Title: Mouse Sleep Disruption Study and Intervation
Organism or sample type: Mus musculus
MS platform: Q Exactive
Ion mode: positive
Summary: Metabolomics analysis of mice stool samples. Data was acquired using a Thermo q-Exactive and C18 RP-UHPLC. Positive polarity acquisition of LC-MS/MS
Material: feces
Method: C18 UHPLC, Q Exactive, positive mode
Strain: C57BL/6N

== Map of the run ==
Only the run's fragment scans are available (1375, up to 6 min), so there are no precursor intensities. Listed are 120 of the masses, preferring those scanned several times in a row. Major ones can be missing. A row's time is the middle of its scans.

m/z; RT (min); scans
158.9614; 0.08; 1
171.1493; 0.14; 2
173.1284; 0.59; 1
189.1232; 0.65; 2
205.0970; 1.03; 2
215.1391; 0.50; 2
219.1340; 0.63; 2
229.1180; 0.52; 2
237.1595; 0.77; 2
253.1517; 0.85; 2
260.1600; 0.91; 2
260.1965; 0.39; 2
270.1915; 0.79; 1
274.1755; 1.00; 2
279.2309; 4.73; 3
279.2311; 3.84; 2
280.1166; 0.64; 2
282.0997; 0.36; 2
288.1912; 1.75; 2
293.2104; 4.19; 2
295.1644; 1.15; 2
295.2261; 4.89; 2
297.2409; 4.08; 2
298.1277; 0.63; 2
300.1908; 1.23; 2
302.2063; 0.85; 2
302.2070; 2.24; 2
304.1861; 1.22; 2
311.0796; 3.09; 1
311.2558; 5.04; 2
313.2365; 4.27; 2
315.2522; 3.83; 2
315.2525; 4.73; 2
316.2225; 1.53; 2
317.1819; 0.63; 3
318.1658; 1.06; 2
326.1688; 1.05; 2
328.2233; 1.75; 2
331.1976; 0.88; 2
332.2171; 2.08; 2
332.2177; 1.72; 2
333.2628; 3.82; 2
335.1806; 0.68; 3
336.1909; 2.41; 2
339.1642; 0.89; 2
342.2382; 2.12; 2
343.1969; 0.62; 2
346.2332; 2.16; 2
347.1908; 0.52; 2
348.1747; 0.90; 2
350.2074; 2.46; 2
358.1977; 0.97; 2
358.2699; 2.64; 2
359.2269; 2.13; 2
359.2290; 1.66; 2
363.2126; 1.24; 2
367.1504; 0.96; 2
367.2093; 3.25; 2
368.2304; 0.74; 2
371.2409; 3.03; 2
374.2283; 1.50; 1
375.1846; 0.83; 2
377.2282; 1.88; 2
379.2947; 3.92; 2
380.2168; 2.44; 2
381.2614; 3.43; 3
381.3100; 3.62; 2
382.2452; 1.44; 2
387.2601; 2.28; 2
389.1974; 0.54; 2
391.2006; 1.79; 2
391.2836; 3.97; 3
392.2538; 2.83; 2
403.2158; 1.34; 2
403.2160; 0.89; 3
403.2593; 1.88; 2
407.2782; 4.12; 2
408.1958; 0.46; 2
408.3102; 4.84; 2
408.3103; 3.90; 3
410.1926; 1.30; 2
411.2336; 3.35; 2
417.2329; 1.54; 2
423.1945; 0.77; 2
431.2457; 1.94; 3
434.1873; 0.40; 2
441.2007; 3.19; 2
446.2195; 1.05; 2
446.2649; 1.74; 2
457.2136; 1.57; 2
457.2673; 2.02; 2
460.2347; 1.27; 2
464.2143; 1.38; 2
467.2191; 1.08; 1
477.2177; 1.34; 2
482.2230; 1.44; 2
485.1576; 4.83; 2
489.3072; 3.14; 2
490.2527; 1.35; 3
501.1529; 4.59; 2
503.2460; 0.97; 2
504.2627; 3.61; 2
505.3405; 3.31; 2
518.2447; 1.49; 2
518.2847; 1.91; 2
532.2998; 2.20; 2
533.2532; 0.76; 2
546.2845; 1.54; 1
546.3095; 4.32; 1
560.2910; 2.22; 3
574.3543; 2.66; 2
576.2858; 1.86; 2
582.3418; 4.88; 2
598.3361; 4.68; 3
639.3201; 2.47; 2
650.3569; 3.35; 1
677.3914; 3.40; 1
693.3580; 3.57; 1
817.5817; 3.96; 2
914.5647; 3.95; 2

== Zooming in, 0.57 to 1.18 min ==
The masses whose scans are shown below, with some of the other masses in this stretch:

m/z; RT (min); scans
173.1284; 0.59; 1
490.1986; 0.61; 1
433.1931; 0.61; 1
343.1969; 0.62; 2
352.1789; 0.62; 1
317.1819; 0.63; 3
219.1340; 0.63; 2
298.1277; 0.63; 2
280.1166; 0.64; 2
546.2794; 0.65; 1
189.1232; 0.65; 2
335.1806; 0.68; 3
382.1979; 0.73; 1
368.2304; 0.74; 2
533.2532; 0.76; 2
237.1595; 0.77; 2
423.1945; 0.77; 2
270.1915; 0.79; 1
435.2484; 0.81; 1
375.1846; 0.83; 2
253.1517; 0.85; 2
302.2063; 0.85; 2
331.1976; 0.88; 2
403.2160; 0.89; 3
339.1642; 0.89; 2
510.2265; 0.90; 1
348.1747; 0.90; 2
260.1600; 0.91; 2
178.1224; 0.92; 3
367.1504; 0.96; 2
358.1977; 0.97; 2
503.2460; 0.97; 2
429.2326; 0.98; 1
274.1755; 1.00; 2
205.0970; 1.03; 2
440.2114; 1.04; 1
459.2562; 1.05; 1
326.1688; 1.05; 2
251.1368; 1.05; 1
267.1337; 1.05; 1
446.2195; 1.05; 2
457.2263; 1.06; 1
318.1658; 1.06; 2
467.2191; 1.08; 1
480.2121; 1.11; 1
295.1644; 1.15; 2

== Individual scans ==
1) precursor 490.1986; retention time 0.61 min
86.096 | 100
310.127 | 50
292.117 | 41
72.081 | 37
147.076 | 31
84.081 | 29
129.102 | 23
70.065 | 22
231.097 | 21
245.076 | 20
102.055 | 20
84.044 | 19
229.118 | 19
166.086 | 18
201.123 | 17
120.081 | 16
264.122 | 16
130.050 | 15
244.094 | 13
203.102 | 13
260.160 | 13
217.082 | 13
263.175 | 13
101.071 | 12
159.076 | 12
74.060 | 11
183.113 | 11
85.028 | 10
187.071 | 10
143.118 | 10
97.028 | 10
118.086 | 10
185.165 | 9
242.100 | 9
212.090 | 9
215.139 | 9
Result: Small ions: 159.076 C6H11N2O3+, 147.076 C5H11N2O3+, 143.118 C7H15N2O+, 130.050 C5H8NO3+, 118.086 C5H12NO2+, 102.055 C4H8NO2+, 101.071 C4H9N2O+, 97.028 C5H5O2+, 86.096 C5H12N+, 85.028 C4H5O2+, 84.081 C5H10N+, 84.044 C4H6NO+, 74.060 C3H8NO+, 72.081 C4H10N+, 70.065 C4H8N+.

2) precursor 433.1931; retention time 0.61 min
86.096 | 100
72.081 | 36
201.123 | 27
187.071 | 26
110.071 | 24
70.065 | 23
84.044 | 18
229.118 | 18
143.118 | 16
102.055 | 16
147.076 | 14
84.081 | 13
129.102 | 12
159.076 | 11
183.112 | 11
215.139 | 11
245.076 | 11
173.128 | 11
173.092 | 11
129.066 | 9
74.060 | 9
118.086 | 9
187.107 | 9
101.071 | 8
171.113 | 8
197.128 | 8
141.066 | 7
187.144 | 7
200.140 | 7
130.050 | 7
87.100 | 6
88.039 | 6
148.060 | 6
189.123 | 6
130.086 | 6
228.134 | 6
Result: Likely formula C17H28N4O9 ([M+H]+, ion C17H29N4O9+). Estimated probability 0.89.
Peak assignments:
m/z 245.076 C9H13N2O6+
m/z 229.118 C10H17N2O4+
m/z 228.134 C10H18N3O3+
m/z 215.139 C10H19N2O3+
m/z 201.123 C9H17N2O3+
m/z 200.140 C9H18N3O2+
m/z 197.128 C10H17N2O2+
m/z 189.123 C8H17N2O3+
m/z 187.144 C9H19N2O2+
m/z 187.107 C8H15N2O3+
m/z 187.071 C7H11N2O4+
m/z 183.112 C9H15N2O2+
m/z 173.128 C8H17N2O2+
m/z 173.092 C7H13N2O3+
m/z 171.113 C8H15N2O2+
m/z 159.076 C6H11N2O3+
m/z 148.060 C5H10NO4+
m/z 147.076 C5H11N2O3+
m/z 143.118 C7H15N2O+
m/z 141.066 C6H9N2O2+
m/z 130.086 C6H12NO2+
m/z 130.050 C5H8NO3+
m/z 129.066 C5H9N2O2+
m/z 118.086 C5H12NO2+
m/z 110.071 C5H8N3+
m/z 102.055 C4H8NO2+
m/z 101.071 C4H9N2O+
m/z 88.039 C3H6NO2+
m/z 86.096 C5H12N+
m/z 84.081 C5H10N+
m/z 84.044 C4H6NO+
m/z 74.060 C3H8NO+
m/z 72.081 C4H10N+
m/z 70.065 C4H8N+

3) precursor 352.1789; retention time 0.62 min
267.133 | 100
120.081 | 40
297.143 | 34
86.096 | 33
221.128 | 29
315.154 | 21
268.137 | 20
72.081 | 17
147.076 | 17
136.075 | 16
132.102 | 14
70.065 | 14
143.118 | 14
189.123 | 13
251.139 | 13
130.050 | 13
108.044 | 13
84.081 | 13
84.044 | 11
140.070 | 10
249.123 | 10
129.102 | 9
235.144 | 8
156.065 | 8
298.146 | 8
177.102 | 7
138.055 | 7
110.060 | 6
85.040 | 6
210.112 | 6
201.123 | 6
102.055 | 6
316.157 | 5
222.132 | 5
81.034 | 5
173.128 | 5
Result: Small ions: 173.128 C8H17N2O2+, 147.076 C5H11N2O3+, 132.102 C6H14NO2+, 130.050 C5H8NO3+, 110.060 C6H8NO+, 108.044 C6H6NO+, 102.055 C4H8NO2+, 86.096 C5H12N+, 85.040 C3H5N2O+, 84.081 C5H10N+, 84.044 C4H6NO+, 81.034 C5H5O+, 72.081 C4H10N+, 70.065 C4H8N+.

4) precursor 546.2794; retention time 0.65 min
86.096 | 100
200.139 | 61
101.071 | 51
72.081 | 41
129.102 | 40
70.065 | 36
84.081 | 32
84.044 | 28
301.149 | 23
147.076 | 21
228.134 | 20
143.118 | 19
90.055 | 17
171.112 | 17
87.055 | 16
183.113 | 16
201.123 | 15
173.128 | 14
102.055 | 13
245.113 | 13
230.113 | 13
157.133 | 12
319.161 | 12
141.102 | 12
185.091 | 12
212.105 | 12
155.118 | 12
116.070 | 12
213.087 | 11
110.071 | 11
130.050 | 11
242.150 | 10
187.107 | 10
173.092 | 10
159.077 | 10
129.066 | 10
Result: Small ions: 173.128 C8H17N2O2+, 173.092 C7H13N2O3+, 157.133 C8H17N2O+, 155.118 C8H15N2O+, 147.076 C5H11N2O3+, 143.118 C7H15N2O+, 141.102 C7H13N2O+, 130.050 C5H8NO3+, 129.066 C5H9N2O2+, 116.070 C5H10NO2+, 110.071 C5H8N3+, 102.055 C4H8NO2+, 101.071 C4H9N2O+, 90.055 C3H8NO2+, 87.055 C3H7N2O+, 86.096 C5H12N+, 84.081 C5H10N+, 84.044 C4H6NO+, 72.081 C4H10N+, 70.065 C4H8N+. Tentative formulas, best first: C28H40N3O8+, score 0.09.

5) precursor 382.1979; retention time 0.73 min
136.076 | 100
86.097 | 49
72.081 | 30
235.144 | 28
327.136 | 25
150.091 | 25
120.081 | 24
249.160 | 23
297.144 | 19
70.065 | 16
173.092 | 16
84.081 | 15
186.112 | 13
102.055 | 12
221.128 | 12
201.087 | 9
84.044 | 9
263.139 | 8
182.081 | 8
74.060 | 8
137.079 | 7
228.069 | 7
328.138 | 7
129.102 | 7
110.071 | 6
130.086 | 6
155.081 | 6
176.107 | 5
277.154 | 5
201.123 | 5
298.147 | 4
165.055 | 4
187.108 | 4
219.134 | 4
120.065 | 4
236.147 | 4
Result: Best ion formula, uncertain: C18H28N3O6+. A better scan would help confirm this. Estimated probability 0.60.
Peak assignments:
m/z 297.144 C14H21N2O5+
m/z 277.154 C15H21N2O3+
m/z 263.139 C14H19N2O3+
m/z 249.160 C14H21N2O2+
m/z 235.144 C13H19N2O2+
m/z 221.128 C12H17N2O2+
m/z 201.123 C9H17N2O3+
m/z 201.087 C8H13N2O4+
m/z 186.112 C9H16NO3+
m/z 182.081 C9H12NO3+
m/z 176.107 C11H14NO+
m/z 173.092 C7H13N2O3+
m/z 165.055 C9H9O3+
m/z 155.081 C7H11N2O2+
m/z 150.091 C9H12NO+
m/z 130.086 C6H12NO2+
m/z 110.071 C5H8N3+
m/z 102.055 C4H8NO2+
m/z 86.097 C5H12N+
m/z 84.081 C5H10N+
m/z 84.044 C4H6NO+
m/z 74.060 C3H8NO+
m/z 72.081 C4H10N+
m/z 70.065 C4H8N+

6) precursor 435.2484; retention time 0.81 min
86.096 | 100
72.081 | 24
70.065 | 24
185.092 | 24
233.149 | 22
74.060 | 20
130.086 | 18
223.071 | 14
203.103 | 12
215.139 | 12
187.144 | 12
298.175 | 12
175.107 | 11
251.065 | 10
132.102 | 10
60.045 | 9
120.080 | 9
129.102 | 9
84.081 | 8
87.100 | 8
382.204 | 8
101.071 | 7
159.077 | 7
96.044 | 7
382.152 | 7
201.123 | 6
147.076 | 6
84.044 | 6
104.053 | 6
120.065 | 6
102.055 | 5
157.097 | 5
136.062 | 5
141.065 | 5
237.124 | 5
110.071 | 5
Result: Small ions: 147.076 C5H11N2O3+, 130.086 C6H12NO2+, 102.055 C4H8NO2+, 101.071 C4H9N2O+, 96.044 C5H6NO+, 86.096 C5H12N+, 84.081 C5H10N+, 84.044 C4H6NO+, 74.060 C3H8NO+, 72.081 C4H10N+, 70.065 C4H8N+, 60.045 C2H6NO+. Tentative formulas, best first: C23H35N2O6+, score 0.48.

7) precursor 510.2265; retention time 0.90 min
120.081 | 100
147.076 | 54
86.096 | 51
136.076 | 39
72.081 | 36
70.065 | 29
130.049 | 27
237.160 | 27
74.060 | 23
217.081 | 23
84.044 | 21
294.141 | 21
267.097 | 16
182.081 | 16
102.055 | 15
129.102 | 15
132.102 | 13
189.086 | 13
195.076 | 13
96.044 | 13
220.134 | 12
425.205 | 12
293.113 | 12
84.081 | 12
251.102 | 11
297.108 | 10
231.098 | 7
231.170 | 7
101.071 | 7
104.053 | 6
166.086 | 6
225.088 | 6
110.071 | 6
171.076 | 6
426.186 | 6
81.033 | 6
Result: Small ions: 171.076 C7H11N2O3+, 147.076 C5H11N2O3+, 132.102 C6H14NO2+, 130.049 C5H8NO3+, 110.071 C5H8N3+, 102.055 C4H8NO2+, 101.071 C4H9N2O+, 96.044 C5H6NO+, 86.096 C5H12N+, 84.081 C5H10N+, 84.044 C4H6NO+, 81.033 C5H5O+, 74.060 C3H8NO+, 72.081 C4H10N+, 70.065 C4H8N+. Tentative formulas, best first: C24H36N3O7S+, score 0.13.

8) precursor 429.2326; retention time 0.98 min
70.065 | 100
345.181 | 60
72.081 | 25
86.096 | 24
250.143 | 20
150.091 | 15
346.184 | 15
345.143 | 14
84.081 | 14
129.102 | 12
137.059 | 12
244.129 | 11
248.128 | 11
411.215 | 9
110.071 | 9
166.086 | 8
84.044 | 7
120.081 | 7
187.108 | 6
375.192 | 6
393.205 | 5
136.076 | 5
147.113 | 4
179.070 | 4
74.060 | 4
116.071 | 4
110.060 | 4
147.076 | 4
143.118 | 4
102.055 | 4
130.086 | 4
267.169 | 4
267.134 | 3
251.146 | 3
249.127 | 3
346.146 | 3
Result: Small ions: 150.091 C9H12NO+, 110.071 C5H8N3+, 86.096 C5H12N+, 84.081 C5H10N+, 84.044 C4H6NO+, 72.081 C4H10N+, 70.065 C4H8N+.

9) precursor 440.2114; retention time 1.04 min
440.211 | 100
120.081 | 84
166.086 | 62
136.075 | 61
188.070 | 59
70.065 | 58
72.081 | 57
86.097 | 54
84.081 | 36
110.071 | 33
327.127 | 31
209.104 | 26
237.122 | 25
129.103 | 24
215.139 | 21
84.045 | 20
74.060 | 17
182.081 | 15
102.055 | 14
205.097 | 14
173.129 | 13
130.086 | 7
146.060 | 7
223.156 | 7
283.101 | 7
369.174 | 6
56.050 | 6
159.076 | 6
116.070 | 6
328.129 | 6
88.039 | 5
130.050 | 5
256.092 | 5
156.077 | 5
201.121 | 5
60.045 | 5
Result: Best ion formula, uncertain: C18H34NO11+. This ion alone may not settle the call. Estimated probability 0.89.
Peak assignments:
m/z 440.211 precursor
m/z 369.174 C15H29O10+
m/z 327.127 C12H23O10+
m/z 283.101 C10H19O9+
m/z 209.104 C11H15NO3+•
m/z 188.070 C11H10NO2+
m/z 182.081 C9H12NO3+
m/z 166.086 C9H12NO2+
m/z 146.060 C9H8NO+
m/z 130.086 C6H12NO2+
m/z 130.050 C5H8NO3+
m/z 116.070 C5H10NO2+
m/z 102.055 C4H8NO2+
m/z 88.039 C3H6NO2+
m/z 86.097 C5H12N+
m/z 84.081 C5H10N+
m/z 84.045 C4H6NO+
m/z 74.060 C3H8NO+
m/z 72.081 C4H10N+
m/z 70.065 C4H8N+
m/z 60.045 C2H6NO+
m/z 56.050 C3H6N+

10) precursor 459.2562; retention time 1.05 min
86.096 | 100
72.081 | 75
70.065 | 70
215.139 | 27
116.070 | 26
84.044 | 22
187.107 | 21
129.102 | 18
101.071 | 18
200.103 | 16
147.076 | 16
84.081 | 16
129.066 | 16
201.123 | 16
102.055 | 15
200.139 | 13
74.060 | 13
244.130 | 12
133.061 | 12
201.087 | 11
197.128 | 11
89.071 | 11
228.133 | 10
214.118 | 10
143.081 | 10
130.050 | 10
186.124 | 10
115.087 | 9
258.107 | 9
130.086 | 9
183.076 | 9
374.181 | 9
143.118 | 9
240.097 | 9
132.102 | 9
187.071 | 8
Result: Likely formula C19H34N6O7 ([M+H]+, ion C19H35N6O7+). A better scan would help confirm this. Estimated probability 0.80.
Peak assignments:
m/z 374.181 C18H24N5O4+
m/z 244.130 C10H18N3O4+
m/z 240.097 C10H14N3O4+
m/z 215.139 C10H19N2O3+
m/z 214.118 C9H16N3O3+
m/z 201.123 C9H17N2O3+
m/z 201.087 C8H13N2O4+
m/z 200.139 C9H18N3O2+
m/z 200.103 C8H14N3O3+
m/z 197.128 C10H17N2O2+
m/z 187.107 C8H15N2O3+
m/z 187.071 C7H11N2O4+
m/z 186.124 C8H16N3O2+
m/z 183.076 C8H11N2O3+
m/z 147.076 C5H11N2O3+
m/z 143.118 C7H15N2O+
m/z 143.081 C6H11N2O2+
m/z 133.061 C4H9N2O3+
m/z 132.102 C6H14NO2+
m/z 130.086 C6H12NO2+
m/z 130.050 C5H8NO3+
m/z 129.066 C5H9N2O2+
m/z 116.070 C5H10NO2+
m/z 115.087 C5H11N2O+
m/z 102.055 C4H8NO2+
m/z 101.071 C4H9N2O+
m/z 89.071 C3H9N2O+
m/z 86.096 C5H12N+
m/z 84.081 C5H10N+
m/z 84.044 C4H6NO+
m/z 74.060 C3H8NO+
m/z 72.081 C4H10N+
m/z 70.065 C4H8N+

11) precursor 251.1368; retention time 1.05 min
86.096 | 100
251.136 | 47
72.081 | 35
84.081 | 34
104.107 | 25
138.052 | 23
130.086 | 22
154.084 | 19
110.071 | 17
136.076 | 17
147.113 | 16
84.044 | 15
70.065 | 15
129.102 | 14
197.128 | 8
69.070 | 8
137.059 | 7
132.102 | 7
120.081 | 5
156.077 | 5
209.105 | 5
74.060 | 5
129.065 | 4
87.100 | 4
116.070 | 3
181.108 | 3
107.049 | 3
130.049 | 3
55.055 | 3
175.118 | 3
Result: Best ion formula, uncertain: C11H20N2NaO3+. A better scan would help confirm this. Estimated probability 0.62.
Peak assignments:
m/z 251.136 precursor
m/z 197.128 C10H17N2O2+
m/z 154.084 C6H13NNaO2+
m/z 147.113 C6H15N2O2+
m/z 138.052 C5H9NNaO2+
m/z 137.059 C8H9O2+
m/z 132.102 C6H14NO2+
m/z 130.086 C6H12NO2+
m/z 129.065 C5H9N2O2+
m/z 104.107 C5H14NO+
m/z 86.096 C5H12N+
m/z 84.081 C5H10N+
m/z 84.044 C4H6NO+
m/z 74.060 C3H8NO+
m/z 72.081 C4H10N+
m/z 70.065 C4H8N+
m/z 69.070 C5H9+

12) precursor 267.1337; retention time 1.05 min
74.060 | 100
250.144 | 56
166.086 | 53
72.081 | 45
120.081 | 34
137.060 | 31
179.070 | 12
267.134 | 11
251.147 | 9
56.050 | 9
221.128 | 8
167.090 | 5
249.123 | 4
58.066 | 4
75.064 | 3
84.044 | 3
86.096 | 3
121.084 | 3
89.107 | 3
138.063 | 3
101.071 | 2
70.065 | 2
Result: [M+H]+ of C13H18N2O4; probably H-Thr-Phe-OH, CC(O)C(N)C(=O)NC(Cc1ccccc1)C(=O)O or a near isomer. Estimated probability 0.82.
Peak assignments:
m/z 267.134 precursor
m/z 249.123 C13H17N2O3+
m/z 221.128 C12H17N2O2+
m/z 179.070 C10H11O3+
m/z 166.086 C9H12NO2+
m/z 137.060 C8H9O2+
m/z 74.060 C3H8NO+
m/z 72.081 C4H10N+
m/z 58.066 C3H8N+
m/z 56.050 C3H6N+

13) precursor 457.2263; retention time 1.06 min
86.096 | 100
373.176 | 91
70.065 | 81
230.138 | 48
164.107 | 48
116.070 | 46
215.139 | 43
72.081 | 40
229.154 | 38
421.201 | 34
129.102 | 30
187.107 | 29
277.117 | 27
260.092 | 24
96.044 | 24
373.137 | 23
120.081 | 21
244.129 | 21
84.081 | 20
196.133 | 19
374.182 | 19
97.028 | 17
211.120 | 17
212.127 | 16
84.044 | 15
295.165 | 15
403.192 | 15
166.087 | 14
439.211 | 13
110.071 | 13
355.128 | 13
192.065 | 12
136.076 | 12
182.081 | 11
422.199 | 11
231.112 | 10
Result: Small ions: 164.107 C10H14NO+, 116.070 C5H10NO2+, 110.071 C5H8N3+, 97.028 C5H5O2+, 86.096 C5H12N+, 84.081 C5H10N+, 84.044 C4H6NO+, 72.081 C4H10N+, 70.065 C4H8N+.

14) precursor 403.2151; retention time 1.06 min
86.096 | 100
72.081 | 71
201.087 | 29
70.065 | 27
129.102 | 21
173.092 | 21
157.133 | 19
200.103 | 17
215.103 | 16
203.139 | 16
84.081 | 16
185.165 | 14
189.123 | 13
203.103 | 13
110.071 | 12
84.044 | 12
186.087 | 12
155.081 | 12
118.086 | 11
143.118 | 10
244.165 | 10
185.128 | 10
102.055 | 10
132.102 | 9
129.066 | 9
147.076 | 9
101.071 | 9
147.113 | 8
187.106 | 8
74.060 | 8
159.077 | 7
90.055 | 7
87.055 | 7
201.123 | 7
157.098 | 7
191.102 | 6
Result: Small ions: 173.092 C7H13N2O3+, 157.133 C8H17N2O+, 155.081 C7H11N2O2+, 147.113 C6H15N2O2+, 147.076 C5H11N2O3+, 143.118 C7H15N2O+, 132.102 C6H14NO2+, 129.066 C5H9N2O2+, 118.086 C5H12NO2+, 110.071 C5H8N3+, 102.055 C4H8NO2+, 101.071 C4H9N2O+, 90.055 C3H8NO2+, 87.055 C3H7N2O+, 86.096 C5H12N+, 84.081 C5H10N+, 84.044 C4H6NO+, 74.060 C3H8NO+, 72.081 C4H10N+, 70.065 C4H8N+.

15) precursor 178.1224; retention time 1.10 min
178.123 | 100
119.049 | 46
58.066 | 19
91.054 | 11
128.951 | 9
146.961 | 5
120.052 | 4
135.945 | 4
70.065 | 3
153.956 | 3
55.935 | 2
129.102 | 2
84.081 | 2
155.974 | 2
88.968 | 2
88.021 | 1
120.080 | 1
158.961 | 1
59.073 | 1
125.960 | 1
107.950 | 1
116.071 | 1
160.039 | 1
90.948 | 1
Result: [M]+ of C11H16NO, probably trimethyl(phenacyl)azanium, C[N+](C)(C)CC(=O)c1ccccc1. Estimated probability 0.75.
Structure candidates for C11H16NO [M]+, most likely first:
trimethyl(phenacyl)azanium, C[N+](C)(C)CC(=O)c1ccccc1 (0.75)
not listed (0.25)
Peak assignments:
m/z 178.123 precursor
m/z 119.049 C8H7O+ (*CC(=O)c1ccccc1)
m/z 91.054 C7H7+
m/z 84.081 C5H10N+
m/z 70.065 C4H8N+
m/z 58.066 C3H8N+ dimethyliminium

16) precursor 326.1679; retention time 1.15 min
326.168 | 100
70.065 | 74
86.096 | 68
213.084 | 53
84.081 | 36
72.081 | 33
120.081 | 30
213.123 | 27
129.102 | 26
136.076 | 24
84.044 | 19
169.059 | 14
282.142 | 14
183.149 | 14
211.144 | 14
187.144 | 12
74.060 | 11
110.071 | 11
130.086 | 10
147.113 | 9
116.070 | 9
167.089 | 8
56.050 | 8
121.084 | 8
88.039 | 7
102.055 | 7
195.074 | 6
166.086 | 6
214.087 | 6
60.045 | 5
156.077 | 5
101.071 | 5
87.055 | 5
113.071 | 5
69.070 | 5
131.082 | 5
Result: Likely formula C13H25N3O5 ([M+Na]+, ion C13H25N3NaO5+). Estimated probability 0.72.
Peak assignments:
m/z 326.168 precursor
m/z 282.142 C11H21N3NaO4+
m/z 213.123 C10H17N2O3+
m/z 213.084 C7H14N2NaO4+
m/z 211.144 C11H19N2O2+
m/z 195.074 C7H12N2NaO3+
m/z 187.144 C9H19N2O2+
m/z 183.149 C10H19N2O+
m/z 169.059 C5H10N2NaO3+
m/z 166.086 C9H12NO2+
m/z 156.077 C6H10N3O2+
m/z 147.113 C6H15N2O2+
m/z 131.082 C5H11N2O2+
m/z 130.086 C6H12NO2+
m/z 116.070 C5H10NO2+
m/z 113.071 C5H9N2O+
m/z 110.071 C5H8N3+
m/z 102.055 C4H8NO2+
m/z 101.071 C4H9N2O+
m/z 88.039 C3H6NO2+
m/z 87.055 C3H7N2O+
m/z 86.096 C5H12N+
m/z 84.081 C5H10N+
m/z 84.044 C4H6NO+
m/z 74.060 C3H8NO+
m/z 72.081 C4H10N+
m/z 70.065 C4H8N+
m/z 69.070 C5H9+
m/z 60.045 C2H6NO+
m/z 56.050 C3H6N+

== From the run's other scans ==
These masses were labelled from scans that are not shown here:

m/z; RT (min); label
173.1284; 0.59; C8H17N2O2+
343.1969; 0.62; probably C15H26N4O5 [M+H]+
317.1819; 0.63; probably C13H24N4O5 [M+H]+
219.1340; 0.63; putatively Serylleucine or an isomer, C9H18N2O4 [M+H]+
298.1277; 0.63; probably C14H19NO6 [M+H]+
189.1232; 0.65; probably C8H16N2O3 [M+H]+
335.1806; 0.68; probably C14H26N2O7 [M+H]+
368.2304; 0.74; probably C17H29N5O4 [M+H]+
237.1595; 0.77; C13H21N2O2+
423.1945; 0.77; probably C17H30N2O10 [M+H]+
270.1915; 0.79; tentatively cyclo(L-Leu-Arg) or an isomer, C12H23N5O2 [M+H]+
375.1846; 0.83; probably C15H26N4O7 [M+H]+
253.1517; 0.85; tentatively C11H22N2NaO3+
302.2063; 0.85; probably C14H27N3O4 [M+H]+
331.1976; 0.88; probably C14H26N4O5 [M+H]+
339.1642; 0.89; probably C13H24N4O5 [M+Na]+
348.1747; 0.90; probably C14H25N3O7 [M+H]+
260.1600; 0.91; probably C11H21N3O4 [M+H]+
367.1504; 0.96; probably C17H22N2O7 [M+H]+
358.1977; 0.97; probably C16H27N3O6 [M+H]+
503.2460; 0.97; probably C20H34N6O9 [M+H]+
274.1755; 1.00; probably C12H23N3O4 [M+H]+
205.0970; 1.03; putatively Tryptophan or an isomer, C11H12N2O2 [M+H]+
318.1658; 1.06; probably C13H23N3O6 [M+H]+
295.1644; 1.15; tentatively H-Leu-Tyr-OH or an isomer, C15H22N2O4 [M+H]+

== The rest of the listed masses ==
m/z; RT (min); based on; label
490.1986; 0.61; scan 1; unlabelled
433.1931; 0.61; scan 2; probably C17H28N4O9 [M+H]+
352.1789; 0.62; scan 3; unlabelled
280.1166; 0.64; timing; probably [M+H-H2O]+ of the molecule that gives 298.1277 (C14H19NO6)
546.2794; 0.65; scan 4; unlabelled
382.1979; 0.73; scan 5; tentatively C18H28N3O6+
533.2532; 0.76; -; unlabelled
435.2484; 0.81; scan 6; unlabelled
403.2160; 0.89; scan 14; unlabelled
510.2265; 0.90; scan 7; unlabelled
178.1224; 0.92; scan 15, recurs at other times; likely trimethyl(phenacyl)azanium, C11H16NO [M]+ (perhaps background, or a peak's tail)
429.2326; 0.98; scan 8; unlabelled
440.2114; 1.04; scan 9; tentatively C18H34NO11+
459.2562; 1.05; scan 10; probably C19H34N6O7 [M+H]+
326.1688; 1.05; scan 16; probably C13H25N3O5 [M+Na]+
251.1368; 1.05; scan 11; tentatively C11H20N2NaO3+
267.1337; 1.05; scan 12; likely H-Thr-Phe-OH or an isomer, C13H18N2O4 [M+H]+
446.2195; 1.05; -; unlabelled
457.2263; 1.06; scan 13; unlabelled
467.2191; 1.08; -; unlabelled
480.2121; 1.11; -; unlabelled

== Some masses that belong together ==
- At 0.63 min, 2 masses probably come from one molecule, C14H19NO6: 298.1277 [M+H]+ and 280.1166 [M+H-H2O]+.